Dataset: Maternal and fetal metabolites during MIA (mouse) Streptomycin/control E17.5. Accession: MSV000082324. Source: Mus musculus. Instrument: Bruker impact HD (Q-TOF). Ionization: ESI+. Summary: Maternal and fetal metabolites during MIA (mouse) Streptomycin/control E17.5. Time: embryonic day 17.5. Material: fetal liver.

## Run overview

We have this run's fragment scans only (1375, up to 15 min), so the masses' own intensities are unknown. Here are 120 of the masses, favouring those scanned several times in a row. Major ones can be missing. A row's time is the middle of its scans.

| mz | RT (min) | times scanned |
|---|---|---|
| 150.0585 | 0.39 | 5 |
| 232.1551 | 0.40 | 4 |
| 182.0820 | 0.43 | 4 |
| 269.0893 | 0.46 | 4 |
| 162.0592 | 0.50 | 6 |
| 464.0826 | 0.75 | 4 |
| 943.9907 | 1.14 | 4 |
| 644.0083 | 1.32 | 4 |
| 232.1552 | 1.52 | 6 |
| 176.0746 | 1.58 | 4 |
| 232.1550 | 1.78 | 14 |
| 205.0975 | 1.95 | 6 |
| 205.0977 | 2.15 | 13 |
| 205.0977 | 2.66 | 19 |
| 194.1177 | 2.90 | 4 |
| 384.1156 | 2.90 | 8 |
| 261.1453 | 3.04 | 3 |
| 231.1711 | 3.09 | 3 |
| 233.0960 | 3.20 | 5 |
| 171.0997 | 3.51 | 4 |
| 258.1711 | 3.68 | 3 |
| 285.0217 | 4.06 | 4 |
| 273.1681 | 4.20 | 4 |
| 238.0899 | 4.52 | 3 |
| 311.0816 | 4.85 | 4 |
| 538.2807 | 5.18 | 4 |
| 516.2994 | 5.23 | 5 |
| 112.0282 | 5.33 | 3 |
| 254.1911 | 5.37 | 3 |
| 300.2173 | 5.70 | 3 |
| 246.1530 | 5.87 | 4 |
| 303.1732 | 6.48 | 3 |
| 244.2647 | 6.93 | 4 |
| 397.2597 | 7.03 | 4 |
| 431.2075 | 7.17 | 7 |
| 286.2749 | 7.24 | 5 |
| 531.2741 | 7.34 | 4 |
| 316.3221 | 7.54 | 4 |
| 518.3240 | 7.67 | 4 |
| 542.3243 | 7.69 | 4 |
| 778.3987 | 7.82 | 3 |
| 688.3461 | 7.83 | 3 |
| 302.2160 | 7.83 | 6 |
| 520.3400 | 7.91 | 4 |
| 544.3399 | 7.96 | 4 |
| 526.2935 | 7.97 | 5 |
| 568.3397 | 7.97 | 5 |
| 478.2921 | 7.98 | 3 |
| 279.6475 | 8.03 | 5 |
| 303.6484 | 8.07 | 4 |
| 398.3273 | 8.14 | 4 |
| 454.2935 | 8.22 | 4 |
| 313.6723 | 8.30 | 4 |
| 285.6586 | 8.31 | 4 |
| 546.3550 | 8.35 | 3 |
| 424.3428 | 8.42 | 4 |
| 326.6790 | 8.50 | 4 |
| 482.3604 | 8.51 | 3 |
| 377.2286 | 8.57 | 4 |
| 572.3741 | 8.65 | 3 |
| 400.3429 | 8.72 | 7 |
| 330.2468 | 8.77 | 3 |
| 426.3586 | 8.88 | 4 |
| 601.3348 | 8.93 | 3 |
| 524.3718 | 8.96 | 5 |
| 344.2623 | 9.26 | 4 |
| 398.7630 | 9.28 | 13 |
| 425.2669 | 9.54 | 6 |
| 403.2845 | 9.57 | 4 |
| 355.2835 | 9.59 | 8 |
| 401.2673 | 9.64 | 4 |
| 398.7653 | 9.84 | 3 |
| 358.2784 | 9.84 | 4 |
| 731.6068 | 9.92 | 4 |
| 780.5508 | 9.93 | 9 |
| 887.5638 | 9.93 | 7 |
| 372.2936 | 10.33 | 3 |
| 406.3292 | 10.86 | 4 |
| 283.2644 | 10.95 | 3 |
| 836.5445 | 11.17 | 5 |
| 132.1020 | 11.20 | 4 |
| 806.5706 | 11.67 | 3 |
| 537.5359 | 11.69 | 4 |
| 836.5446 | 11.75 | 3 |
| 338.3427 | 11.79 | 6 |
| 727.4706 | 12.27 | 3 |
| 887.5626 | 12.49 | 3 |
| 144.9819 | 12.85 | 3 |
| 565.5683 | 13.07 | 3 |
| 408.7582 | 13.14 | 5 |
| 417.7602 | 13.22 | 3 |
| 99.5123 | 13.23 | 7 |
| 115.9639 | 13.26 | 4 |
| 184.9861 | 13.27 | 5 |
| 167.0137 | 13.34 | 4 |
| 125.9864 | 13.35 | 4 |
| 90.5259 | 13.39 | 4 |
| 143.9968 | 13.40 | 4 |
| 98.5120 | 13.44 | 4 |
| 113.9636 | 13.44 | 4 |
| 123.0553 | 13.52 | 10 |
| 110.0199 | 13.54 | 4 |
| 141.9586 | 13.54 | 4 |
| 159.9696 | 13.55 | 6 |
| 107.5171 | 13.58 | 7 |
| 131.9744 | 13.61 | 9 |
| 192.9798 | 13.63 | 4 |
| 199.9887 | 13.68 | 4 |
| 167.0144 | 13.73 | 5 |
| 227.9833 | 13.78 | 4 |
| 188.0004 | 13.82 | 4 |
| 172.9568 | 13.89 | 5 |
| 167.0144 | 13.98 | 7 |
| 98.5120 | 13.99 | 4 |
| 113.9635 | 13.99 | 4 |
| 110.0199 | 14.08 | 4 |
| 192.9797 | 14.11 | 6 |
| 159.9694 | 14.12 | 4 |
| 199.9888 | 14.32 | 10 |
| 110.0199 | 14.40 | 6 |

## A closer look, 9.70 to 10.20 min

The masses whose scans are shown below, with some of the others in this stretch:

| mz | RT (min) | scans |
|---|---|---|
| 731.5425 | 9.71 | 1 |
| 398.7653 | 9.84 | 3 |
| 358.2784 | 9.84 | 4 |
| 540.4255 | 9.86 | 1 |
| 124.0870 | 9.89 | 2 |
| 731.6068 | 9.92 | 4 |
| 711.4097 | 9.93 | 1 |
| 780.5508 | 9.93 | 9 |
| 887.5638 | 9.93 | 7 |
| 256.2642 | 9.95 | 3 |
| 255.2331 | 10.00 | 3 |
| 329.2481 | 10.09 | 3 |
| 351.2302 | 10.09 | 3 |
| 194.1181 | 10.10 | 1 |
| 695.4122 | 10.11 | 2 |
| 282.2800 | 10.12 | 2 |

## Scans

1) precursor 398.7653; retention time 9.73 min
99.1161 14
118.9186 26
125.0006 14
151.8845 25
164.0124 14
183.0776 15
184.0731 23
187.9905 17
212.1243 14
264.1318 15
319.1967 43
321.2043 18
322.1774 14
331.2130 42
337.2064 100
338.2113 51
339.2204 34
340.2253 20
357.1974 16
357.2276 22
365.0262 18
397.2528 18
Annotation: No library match. No formula scored well. Low-mass fragments fit 99.1161 C7H15+.

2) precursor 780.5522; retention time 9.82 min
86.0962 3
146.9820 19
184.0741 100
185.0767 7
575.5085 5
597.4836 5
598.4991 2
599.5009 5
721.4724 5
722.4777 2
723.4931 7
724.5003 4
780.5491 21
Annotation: Best ion formula, uncertain: C42H80NNaO8P+. Class: Glycerophospholipids.
Peaks:
  146.9820 C2H5NaO4P+
  721.4724 C39H71NaO8P+
  723.4931 C39H73NaO8P+
  780.5491 C42H80NNaO8P+ (precursor)

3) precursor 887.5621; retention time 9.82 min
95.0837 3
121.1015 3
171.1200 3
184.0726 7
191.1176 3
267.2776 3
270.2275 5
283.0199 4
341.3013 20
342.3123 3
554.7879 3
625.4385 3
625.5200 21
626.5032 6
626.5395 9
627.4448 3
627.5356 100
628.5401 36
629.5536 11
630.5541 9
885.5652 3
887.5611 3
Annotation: Likely the lipid PI 38:4 (C47H83O13P, [M+H]+).
Peaks:
  283.0199 C8H12O9P+
  627.5356 C41H71O4+
  629.5536 C41H73O4+
  887.5611 C47H84O13P+ (precursor)

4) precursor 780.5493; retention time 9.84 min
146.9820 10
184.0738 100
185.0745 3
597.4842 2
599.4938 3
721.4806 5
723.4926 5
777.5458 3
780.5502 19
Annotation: Best ion formula, uncertain: C42H80NNaO8P+. Class: Glycerophospholipids.
Peaks:
  146.9820 C2H5NaO4P+
  721.4806 C39H71NaO8P+
  723.4926 C39H73NaO8P+
  780.5502 C42H80NNaO8P+ (precursor)

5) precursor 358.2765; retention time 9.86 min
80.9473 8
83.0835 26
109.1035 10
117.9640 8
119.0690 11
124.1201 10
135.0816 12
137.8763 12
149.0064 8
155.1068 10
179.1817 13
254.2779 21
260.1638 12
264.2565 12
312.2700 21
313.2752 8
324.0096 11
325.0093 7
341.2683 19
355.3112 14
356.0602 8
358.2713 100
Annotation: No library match. No formula scored well. Losses from the precursor: CH2O2 to 312.2700. Low-mass fragments fit 135.0816 C9H11O+, 119.0690 C5H11O3+.

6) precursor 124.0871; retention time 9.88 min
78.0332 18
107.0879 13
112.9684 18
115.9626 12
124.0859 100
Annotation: C6H10N3+; most likely C6H9N3 as [M+H]+. No structure assigned.

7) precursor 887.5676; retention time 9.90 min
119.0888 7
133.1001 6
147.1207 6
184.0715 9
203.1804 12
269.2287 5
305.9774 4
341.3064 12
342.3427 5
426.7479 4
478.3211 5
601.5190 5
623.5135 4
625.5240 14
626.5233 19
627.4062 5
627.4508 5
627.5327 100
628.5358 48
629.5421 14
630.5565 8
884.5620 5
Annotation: C47H84O13P+; most likely C47H83O13P as [M+H]+. No structure assigned. Class: Glycerophospholipids.
Peaks:
  133.1001 C10H13+
  203.1804 C15H23+
  341.3064 C21H41O3+
  601.5190 C39H69O4+
  625.5240 C41H69O4+
  627.4508 C35H63O9+
  627.5327 C41H71O4+

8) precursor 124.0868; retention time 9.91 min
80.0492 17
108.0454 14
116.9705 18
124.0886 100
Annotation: C6H10N3+; most likely C6H9N3 as [M+H]+. No structure assigned.

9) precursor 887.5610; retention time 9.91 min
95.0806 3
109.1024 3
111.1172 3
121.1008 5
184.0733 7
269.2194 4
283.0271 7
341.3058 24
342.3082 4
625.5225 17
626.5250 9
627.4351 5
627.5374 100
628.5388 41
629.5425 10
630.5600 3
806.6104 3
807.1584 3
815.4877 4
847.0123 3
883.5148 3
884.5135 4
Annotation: C47H84O13P+; most likely C47H83O13P as [M+H]+. No structure assigned. Class: Glycerophospholipids.
Peaks:
  121.1008 C9H13+
  341.3058 C21H41O3+
  625.5225 C41H69O4+
  627.5374 C41H71O4+

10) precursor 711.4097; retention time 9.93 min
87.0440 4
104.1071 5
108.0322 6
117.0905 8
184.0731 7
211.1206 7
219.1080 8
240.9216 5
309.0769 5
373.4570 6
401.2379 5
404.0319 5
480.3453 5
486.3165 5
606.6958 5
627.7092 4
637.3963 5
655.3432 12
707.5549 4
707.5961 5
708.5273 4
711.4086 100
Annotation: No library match. No formula scored well. Losses from the precursor: C4H8 to 655.3432. Low-mass fragments fit 104.1071 C5H14NO+, 87.0440 C4H7O2+.

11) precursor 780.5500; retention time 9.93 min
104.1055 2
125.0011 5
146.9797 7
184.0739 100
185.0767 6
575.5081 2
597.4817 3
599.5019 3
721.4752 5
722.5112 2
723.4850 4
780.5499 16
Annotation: C44H79NO8P+; most likely C44H78NO8P as [M+H]+. No structure assigned. Class: Glycerophospholipids. A better scan would help confirm this.
Peaks:
  125.0011 C2H6O4P+
  184.0739 C5H15NO4P+
  721.4752 C41H70O8P+

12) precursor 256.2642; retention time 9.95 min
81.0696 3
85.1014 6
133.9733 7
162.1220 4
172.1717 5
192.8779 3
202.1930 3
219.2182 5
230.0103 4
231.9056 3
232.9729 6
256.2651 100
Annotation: Best ion formula, uncertain: C16H34NO+.

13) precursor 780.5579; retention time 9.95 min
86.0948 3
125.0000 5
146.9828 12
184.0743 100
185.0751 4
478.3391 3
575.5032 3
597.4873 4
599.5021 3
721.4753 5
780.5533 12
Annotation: Best ion formula, uncertain: C42H80NNaO8P+. Class: Glycerophospholipids.
Peaks:
  721.4753 C39H71NaO8P+
  780.5533 C42H80NNaO8P+ (precursor)

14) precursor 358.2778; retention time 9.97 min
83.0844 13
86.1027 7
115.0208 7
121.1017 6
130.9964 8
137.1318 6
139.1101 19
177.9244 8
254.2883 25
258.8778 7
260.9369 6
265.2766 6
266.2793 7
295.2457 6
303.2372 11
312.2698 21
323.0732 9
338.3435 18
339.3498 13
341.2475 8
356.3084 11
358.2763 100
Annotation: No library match. No formula scored well. Losses from the precursor: CH2O2 to 312.2698. Low-mass fragments fit 121.1017 C9H13+, 83.0844 C6H11+.

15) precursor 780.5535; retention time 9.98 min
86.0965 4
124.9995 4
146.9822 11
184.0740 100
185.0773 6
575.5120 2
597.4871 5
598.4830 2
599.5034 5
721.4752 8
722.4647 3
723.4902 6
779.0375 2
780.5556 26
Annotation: Best ion formula, uncertain: C42H80NNaO8P+. Class: Glycerophospholipids.
Peaks:
  146.9822 C2H5NaO4P+
  721.4752 C39H71NaO8P+
  723.4902 C39H73NaO8P+
  780.5556 C42H80NNaO8P+ (precursor)

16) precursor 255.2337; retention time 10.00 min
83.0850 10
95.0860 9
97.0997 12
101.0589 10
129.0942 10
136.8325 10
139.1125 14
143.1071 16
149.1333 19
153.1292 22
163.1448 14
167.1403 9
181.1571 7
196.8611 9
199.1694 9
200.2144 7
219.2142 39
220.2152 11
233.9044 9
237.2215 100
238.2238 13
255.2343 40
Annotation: Ion formula C16H31O2+; adduct and structure open.

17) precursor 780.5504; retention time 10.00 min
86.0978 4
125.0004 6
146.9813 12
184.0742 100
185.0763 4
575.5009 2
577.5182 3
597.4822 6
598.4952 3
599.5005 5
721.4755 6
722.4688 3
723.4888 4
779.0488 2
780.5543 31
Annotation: Best ion formula, uncertain: C42H80NNaO8P+. Class: Glycerophospholipids.
Peaks:
  146.9813 C2H5NaO4P+
  721.4755 C39H71NaO8P+
  723.4888 C39H73NaO8P+
  780.5543 C42H80NNaO8P+ (precursor)

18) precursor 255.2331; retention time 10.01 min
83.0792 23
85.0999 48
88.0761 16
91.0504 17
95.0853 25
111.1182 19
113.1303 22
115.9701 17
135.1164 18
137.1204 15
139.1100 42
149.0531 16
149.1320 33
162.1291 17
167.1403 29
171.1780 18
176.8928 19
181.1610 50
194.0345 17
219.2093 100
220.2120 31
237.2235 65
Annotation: Best ion formula, uncertain: C16H31O2+. Some main peaks are unassigned, so the spectrum may be mixed.

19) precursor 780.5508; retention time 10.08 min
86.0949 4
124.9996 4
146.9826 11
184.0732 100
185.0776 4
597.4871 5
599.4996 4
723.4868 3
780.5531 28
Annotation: Best ion formula, uncertain: C42H80NNaO8P+. Class: Glycerophospholipids.
Peaks:
  146.9826 C2H5NaO4P+
  780.5531 C42H80NNaO8P+ (precursor)

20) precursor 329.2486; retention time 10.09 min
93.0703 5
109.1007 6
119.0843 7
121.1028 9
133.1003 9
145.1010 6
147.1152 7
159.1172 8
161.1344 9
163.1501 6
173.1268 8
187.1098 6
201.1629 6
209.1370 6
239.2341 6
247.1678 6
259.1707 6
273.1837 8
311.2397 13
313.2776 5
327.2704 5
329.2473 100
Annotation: Ion formula C22H33O2+; adduct and structure open.

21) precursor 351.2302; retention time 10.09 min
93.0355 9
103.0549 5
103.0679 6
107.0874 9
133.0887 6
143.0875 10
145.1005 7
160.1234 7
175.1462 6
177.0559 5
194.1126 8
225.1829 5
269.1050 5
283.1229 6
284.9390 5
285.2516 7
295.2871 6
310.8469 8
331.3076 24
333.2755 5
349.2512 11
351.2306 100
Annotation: Ion formula C22H32NaO2+; adduct and structure open. This ion alone may not settle the call.

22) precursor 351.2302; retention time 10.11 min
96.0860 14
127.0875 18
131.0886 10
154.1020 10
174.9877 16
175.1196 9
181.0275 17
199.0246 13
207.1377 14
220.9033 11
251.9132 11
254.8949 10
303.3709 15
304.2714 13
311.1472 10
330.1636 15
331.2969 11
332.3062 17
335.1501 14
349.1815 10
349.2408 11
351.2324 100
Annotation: Ion formula C22H32NaO2+; adduct and structure open. This ion alone may not settle the call. Some main peaks are unassigned, so the spectrum may be mixed.

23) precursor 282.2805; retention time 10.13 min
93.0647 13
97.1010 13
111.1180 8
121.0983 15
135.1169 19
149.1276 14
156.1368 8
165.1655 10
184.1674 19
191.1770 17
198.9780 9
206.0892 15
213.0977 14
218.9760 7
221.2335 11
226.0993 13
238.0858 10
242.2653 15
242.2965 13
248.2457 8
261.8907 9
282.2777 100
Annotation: Ion formula C18H36NO+; adduct and structure open. A better scan would help confirm this. Some main peaks are unassigned, so the spectrum may be mixed.

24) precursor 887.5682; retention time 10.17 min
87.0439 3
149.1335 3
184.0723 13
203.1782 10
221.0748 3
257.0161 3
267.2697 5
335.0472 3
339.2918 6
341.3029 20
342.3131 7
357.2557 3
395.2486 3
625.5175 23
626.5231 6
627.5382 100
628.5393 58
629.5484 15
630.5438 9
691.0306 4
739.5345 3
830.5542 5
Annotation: Tentatively the lipid PI 38:4 (C47H83O13P, [M+H]+).
Peaks:
  203.1782 C15H23+
  267.2697 C18H35O+
  339.2918 C21H39O3+
  341.3029 C21H41O3+
  627.5382 C41H71O4+
  629.5484 C41H73O4+

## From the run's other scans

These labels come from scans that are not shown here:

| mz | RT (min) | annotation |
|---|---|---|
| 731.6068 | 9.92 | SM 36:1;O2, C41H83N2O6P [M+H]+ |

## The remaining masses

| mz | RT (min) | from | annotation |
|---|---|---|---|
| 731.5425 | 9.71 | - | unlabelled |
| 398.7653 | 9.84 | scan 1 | unlabelled |
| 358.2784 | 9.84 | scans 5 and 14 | unlabelled |
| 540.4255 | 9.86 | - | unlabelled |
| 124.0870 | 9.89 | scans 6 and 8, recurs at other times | probably C6H9N3 [M+H]+ (perhaps background, or a peak's tail) |
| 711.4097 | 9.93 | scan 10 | unlabelled |
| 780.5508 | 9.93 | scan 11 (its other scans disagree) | probably C44H78NO8P [M+H]+ |
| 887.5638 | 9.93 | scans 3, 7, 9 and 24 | likely PI 38:4, C47H83O13P [M+H]+ |
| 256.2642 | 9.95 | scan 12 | tentatively C16H34NO+ |
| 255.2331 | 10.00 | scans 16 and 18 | probably C16H31O2+ |
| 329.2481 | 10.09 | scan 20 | probably C22H33O2+ |
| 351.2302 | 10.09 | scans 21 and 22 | probably C22H32NaO2+ |
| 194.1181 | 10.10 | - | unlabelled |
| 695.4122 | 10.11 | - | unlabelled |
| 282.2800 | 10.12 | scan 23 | probably C18H36NO+ (the spectrum may be mixed) |